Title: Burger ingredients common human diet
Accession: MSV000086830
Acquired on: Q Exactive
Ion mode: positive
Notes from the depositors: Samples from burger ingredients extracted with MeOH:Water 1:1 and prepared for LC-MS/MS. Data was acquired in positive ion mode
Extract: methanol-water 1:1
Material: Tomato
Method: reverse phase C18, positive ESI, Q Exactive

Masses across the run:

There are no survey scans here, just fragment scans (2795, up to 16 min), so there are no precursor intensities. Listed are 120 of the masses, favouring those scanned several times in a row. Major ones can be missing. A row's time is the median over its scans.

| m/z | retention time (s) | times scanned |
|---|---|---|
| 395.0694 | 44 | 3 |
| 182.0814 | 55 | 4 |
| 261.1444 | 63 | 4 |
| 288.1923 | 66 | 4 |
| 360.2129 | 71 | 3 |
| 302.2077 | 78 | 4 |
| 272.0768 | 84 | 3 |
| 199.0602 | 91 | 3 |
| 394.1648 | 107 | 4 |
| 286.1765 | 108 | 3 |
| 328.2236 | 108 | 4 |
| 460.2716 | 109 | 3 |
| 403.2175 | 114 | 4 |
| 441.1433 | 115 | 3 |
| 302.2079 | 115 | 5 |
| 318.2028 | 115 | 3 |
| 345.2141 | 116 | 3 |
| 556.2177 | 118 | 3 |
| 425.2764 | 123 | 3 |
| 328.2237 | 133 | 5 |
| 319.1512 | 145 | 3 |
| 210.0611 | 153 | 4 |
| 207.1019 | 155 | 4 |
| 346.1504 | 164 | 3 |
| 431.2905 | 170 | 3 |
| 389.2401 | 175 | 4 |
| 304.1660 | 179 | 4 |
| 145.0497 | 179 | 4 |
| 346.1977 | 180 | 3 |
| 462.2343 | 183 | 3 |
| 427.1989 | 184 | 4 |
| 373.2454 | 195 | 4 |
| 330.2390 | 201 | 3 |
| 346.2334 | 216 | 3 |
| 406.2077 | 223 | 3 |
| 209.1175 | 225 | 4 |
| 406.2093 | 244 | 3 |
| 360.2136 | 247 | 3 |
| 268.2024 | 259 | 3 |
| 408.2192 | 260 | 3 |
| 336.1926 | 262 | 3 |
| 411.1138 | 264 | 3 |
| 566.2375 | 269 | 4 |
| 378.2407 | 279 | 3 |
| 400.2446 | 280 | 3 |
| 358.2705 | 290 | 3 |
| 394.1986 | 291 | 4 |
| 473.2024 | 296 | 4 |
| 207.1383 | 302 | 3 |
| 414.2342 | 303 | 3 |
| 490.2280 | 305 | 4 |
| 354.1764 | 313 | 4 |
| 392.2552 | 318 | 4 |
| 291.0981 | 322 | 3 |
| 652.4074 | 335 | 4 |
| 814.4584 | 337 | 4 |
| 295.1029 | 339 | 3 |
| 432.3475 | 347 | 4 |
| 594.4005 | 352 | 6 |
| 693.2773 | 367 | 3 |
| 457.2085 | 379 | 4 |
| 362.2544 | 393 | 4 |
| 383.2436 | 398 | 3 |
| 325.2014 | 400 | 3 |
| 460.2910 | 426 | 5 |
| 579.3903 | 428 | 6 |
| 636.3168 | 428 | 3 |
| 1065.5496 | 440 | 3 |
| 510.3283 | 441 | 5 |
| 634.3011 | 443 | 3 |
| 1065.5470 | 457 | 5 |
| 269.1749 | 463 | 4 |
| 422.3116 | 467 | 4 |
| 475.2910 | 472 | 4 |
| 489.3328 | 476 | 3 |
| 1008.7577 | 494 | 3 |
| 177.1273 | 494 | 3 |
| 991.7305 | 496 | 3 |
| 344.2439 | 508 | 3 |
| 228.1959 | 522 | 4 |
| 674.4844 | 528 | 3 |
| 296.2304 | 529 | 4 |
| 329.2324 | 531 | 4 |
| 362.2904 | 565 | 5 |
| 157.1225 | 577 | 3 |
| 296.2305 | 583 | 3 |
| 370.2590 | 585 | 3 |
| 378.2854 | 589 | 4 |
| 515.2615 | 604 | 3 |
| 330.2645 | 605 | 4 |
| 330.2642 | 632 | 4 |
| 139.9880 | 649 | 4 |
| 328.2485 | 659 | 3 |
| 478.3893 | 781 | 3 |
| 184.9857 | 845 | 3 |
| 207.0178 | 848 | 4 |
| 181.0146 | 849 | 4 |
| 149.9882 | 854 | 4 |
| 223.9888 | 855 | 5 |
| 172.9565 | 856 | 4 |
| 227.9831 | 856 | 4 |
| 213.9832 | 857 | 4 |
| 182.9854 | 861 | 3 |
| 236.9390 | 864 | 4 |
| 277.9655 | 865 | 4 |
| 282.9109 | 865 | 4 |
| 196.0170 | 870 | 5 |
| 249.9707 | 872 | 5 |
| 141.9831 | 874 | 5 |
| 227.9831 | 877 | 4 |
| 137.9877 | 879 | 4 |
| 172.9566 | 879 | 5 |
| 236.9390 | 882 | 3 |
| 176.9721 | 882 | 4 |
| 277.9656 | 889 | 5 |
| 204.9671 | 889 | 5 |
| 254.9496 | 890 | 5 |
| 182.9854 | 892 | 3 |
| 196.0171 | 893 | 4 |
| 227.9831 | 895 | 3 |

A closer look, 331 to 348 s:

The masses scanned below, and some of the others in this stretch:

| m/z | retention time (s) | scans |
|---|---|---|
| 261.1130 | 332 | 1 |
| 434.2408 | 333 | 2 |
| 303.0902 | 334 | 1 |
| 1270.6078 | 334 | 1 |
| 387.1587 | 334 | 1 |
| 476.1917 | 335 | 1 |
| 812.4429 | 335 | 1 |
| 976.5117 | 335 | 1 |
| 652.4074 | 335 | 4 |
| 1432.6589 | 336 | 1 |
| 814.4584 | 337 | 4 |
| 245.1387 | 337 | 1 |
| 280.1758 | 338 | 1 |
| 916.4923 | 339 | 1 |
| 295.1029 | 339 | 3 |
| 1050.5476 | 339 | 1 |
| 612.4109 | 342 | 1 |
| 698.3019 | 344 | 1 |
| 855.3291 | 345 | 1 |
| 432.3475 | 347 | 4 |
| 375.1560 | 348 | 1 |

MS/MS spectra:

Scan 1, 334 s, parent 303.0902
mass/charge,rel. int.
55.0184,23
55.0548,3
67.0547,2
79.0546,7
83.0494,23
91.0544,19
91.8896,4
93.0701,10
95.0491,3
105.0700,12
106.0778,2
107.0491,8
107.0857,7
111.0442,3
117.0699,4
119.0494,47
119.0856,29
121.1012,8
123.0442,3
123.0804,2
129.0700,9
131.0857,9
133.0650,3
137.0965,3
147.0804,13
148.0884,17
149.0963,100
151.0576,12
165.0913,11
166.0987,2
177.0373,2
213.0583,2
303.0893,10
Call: Ranked ion formulas (unconfirmed): C13H19O6S+ 0.89. If right, neutral C13H18O6S, [M+H]+. If C13H19O6S+: peaks explained: 149.0963 C10H13O+, 119.0494 C8H7O+.

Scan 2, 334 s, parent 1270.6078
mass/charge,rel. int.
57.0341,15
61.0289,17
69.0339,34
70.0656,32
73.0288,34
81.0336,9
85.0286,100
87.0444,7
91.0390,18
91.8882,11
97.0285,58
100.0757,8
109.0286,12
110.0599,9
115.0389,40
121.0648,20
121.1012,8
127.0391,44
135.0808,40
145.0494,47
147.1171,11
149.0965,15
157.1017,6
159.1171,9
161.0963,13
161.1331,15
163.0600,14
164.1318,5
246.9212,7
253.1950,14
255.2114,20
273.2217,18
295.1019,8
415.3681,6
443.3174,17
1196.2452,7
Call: Fragment formulas: 145.0494 C6H9O4+, 135.0808 C9H11O+, 127.0391 C6H7O3+, 115.0389 C5H7O3+, 97.0285 C5H5O2+, 85.0286 C4H5O2+. The ion is C58H96NO29+. (p = 0.96)

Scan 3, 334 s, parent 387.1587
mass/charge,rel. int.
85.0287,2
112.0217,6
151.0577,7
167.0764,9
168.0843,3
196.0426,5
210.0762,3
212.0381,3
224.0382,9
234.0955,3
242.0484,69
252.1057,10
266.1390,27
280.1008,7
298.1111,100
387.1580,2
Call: Ranked ion formulas (unconfirmed): C17H27N2O6S+ 0.60. If right, neutral C17H26N2O6S, [M+H]+. If C17H27N2O6S+: assigned product ions: 298.1111 C14H20NO4S+, 266.1390 C14H20NO4+, 252.1057 C13H18NO2S+, 242.0484 C10H12NO4S+, 224.0382 C10H10NO3S+, 151.0577 C9H11S+.

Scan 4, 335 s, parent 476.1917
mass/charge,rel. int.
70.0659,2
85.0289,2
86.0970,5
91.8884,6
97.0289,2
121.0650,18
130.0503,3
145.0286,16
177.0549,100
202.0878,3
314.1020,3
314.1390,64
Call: Assigned ions: 314.1390 C18H20NO4+, 177.0549 C10H9O3+, 121.0650 C8H9O+. Likely formula C24H29NO9 ([M+H]+, ion C24H30NO9+). (p = 0.99). Class: Organooxygen compounds.
Possible structures for C24H29NO9 [M+H]+ (probability):
- COc1cc(C=CC(=O)NCCc2ccc(O)cc2)ccc1OC1OC(CO)C(O)C(O)C1O 0.47
- N-feruloyl tyramine-4-O-glucoside, COc1cc(C=CC(=O)NCCc2ccc(OC3OC(CO)C(O)C(O)C3O)cc2)ccc1O 0.30
- not listed 0.23

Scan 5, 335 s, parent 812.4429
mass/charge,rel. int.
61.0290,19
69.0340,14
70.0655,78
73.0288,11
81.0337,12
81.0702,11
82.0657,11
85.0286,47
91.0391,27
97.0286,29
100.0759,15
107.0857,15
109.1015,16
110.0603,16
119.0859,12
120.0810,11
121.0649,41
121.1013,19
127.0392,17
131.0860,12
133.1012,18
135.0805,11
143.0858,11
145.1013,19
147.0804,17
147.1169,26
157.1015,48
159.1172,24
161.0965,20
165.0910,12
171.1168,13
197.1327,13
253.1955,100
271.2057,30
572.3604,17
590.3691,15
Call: Fragments: 253.1955 C19H25+, 157.1015 C12H13+, 70.0655 C4H8N+. The ion is C41H66NO15+. (p = 0.92)

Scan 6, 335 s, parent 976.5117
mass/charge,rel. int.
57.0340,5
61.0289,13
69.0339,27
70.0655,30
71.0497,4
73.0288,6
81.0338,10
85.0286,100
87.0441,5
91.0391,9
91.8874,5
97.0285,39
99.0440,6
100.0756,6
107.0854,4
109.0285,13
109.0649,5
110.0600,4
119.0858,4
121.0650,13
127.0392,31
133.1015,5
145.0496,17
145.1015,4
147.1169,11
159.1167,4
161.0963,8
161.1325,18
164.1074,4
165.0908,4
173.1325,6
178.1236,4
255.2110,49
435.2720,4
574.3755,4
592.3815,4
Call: Assigned ions: 255.2110 C19H27+, 127.0392 C6H7O3+, 97.0285 C5H5O2+, 85.0286 C4H5O2+. The ion is C47H78NO20+. (p = 0.98)

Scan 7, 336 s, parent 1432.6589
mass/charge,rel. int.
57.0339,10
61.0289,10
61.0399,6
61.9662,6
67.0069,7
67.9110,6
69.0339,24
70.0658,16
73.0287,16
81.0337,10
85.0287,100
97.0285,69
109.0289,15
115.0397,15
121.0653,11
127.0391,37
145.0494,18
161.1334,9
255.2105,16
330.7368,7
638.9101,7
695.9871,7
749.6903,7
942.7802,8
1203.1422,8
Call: By mass alone: 127.0391 C6H7O3+, 97.0285 C5H5O2+, 85.0287 C4H5O2+, 70.0658 C4H8N+, 69.0339 C4H5O+.

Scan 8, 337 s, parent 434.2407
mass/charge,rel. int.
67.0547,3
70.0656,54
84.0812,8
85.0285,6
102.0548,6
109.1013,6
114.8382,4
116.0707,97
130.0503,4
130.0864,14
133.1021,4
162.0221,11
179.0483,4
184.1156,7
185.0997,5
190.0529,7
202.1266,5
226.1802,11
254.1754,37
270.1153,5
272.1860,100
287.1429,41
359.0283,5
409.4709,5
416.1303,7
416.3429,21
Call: Fragment formulas: 272.1860 C14H26NO4+, 254.1754 C14H24NO3+, 226.1802 C13H24NO2+, 130.0864 C6H12NO2+, 116.0707 C5H10NO2+, 70.0656 C4H8N+. Likely formula C20H35NO9 ([M+H]+, ion C20H36NO9+). (p = 0.72)

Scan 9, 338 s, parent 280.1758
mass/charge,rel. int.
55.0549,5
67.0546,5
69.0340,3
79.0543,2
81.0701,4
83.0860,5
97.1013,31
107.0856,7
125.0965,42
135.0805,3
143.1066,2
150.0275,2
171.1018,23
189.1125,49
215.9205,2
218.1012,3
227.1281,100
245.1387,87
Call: Fragments: 245.1387 C12H21O5+, 227.1281 C12H19O4+, 189.1125 C9H17O4+, 125.0965 C8H13O+. Likely formula C12H22O6 ([M+NH4]+, ion C12H26NO6+). (p = 0.99)

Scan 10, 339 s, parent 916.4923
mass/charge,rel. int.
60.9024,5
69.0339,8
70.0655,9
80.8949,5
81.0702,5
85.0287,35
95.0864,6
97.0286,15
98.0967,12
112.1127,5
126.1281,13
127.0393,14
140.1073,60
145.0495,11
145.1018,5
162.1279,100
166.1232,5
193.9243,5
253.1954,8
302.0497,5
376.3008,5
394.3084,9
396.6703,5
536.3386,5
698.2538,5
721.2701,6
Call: Peaks explained: 162.1279 C11H16N+, 140.1073 C8H14NO+. Likely formula C45H73NO18 ([M+H]+, ion C45H74NO18+). (p = 0.73) Class: Steroids and steroid derivatives.

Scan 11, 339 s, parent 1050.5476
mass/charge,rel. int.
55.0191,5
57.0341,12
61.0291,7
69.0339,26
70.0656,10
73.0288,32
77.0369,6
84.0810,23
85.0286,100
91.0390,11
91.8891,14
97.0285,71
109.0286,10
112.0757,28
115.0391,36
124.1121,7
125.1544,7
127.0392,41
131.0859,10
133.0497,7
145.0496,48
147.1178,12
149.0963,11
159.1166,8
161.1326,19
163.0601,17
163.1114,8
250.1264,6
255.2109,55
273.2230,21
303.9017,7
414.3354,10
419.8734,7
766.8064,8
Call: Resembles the [M+H]+ spectrum of Tomatine (CC1CCC2(NC1)OC1CC3C4CCC5CC(OC6OC(CO)C(OC7OC(CO)C(O)C(OC8OCC(O)C(O)C8O)C7OC7OC(CO)C(O)C(O)C7O)C(O)C6O)CCC5(C)C4CCC3(C)C1C2C, m/z 1034.5530); the precursor differs by +O. 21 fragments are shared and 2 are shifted. Ion C50H84NO22+, neutral C50H83NO22. Treat the relationship as a lead only.

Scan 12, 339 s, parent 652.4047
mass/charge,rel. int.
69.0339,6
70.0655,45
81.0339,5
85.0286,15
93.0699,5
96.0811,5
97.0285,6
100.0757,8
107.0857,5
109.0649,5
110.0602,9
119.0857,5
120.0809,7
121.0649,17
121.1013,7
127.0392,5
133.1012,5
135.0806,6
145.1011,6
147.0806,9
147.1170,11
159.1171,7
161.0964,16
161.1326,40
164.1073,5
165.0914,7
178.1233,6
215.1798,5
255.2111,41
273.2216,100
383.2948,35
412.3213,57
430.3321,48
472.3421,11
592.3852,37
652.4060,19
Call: Fragment formulas: 430.3321 C27H44NO3+, 412.3213 C27H42NO2+, 273.2216 C19H29O+, 70.0655 C4H8N+. Likely formula C35H57NO10 ([M+H]+, ion C35H58NO10+). (p = 0.98). Class: Steroids and steroid derivatives.
Possible structures for C35H57NO10 [M+H]+ (probability):
- CC(=O)OC1CC(CO)CNC12OC1CC3C4CCC5CC(OC6OC(CO)C(O)C(O)C6O)CCC5(C)C4CCC3(C)C1C2C (in silico) 0.11
- not listed 0.89

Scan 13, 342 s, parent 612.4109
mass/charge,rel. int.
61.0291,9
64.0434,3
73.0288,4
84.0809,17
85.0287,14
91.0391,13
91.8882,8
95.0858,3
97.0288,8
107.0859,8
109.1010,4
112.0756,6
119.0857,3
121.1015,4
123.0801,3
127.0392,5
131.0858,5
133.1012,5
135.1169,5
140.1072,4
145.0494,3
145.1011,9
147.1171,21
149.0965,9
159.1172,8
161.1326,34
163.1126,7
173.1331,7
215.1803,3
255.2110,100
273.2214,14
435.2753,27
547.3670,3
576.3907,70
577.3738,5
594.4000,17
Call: Neutral losses: H2O to 594.4000, 2 H2O to 576.3907. Fragment formulas: 576.3907 C33H54NO7+, 255.2110 C19H27+. Likely formula C33H57NO9 ([M+H]+, ion C33H58NO9+). (p = 0.83) Class: Steroids and steroid derivatives.

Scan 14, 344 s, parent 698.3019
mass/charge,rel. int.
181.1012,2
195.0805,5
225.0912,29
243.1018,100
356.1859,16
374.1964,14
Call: Neutral losses: C12H20O10 to 374.1964. Ranked ion formulas (unconfirmed): C33H48NO15+ 0.75. If right, neutral C33H44O15, [M+NH4]+. If C33H48NO15+: fragment formulas: 356.1859 C21H26NO4+, 243.1018 C15H15O3+, 225.0912 C15H13O2+.

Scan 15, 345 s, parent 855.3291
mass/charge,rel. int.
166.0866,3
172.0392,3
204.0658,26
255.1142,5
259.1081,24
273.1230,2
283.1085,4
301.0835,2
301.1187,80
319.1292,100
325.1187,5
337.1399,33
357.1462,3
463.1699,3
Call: Fragment formulas: 337.1399 C16H21N2O6+, 325.1187 C18H17N2O4+, 319.1292 C16H19N2O5+, 301.1187 C16H17N2O4+, 259.1081 C14H15N2O3+, 204.0658 C11H10NO3+. Tentative composition C41H51N4O16+. (p = 0.77)

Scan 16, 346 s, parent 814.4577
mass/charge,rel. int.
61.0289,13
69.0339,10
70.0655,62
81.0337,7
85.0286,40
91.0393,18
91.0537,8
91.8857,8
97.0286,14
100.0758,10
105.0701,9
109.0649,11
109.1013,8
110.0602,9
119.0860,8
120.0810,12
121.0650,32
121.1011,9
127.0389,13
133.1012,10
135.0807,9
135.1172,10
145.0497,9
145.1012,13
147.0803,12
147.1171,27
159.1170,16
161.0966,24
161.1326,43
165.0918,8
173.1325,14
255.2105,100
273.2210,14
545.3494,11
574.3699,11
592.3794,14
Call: Assigned product ions: 255.2105 C19H27+, 161.1326 C12H17+, 70.0655 C4H8N+. Likely formula C41H67NO15 ([M+H]+, ion C41H68NO15+). (p = 0.71) Class: Steroids and steroid derivatives.

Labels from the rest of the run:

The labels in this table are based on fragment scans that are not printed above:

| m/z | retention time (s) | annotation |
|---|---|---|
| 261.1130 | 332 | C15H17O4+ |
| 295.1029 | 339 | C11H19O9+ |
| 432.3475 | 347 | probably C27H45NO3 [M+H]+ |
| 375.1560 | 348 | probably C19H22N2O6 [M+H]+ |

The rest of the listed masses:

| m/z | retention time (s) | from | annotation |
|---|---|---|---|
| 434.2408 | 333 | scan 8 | probably C20H35NO9 [M+H]+ |
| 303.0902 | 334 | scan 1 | no label |
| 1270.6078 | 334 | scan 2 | C58H96NO29+ |
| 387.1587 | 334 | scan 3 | no label |
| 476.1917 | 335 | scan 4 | probably C24H29NO9 [M+H]+ |
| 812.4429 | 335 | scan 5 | C41H66NO15+ |
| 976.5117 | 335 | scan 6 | C47H78NO20+ |
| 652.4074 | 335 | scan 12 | probably C35H57NO10 [M+H]+ |
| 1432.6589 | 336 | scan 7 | no label |
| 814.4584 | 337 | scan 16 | probably C41H67NO15 [M+H]+ |
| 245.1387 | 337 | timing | probably [M+H-H2O]+ of the molecule that gives 280.1758 (C12H22O6) |
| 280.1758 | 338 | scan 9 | probably C12H22O6 [M+NH4]+ |
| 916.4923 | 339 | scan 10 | probably C45H73NO18 [M+H]+ |
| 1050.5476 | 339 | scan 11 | probably C50H83NO22 [M+H]+ |
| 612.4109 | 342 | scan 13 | probably C33H57NO9 [M+H]+ |
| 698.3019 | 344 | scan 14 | no label |
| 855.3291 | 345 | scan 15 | tentatively C41H51N4O16+ |

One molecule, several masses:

- At 338 s, 2 masses probably come from one molecule, C12H22O6: 280.1758 [M+NH4]+ and 245.1387 [M+H-H2O]+.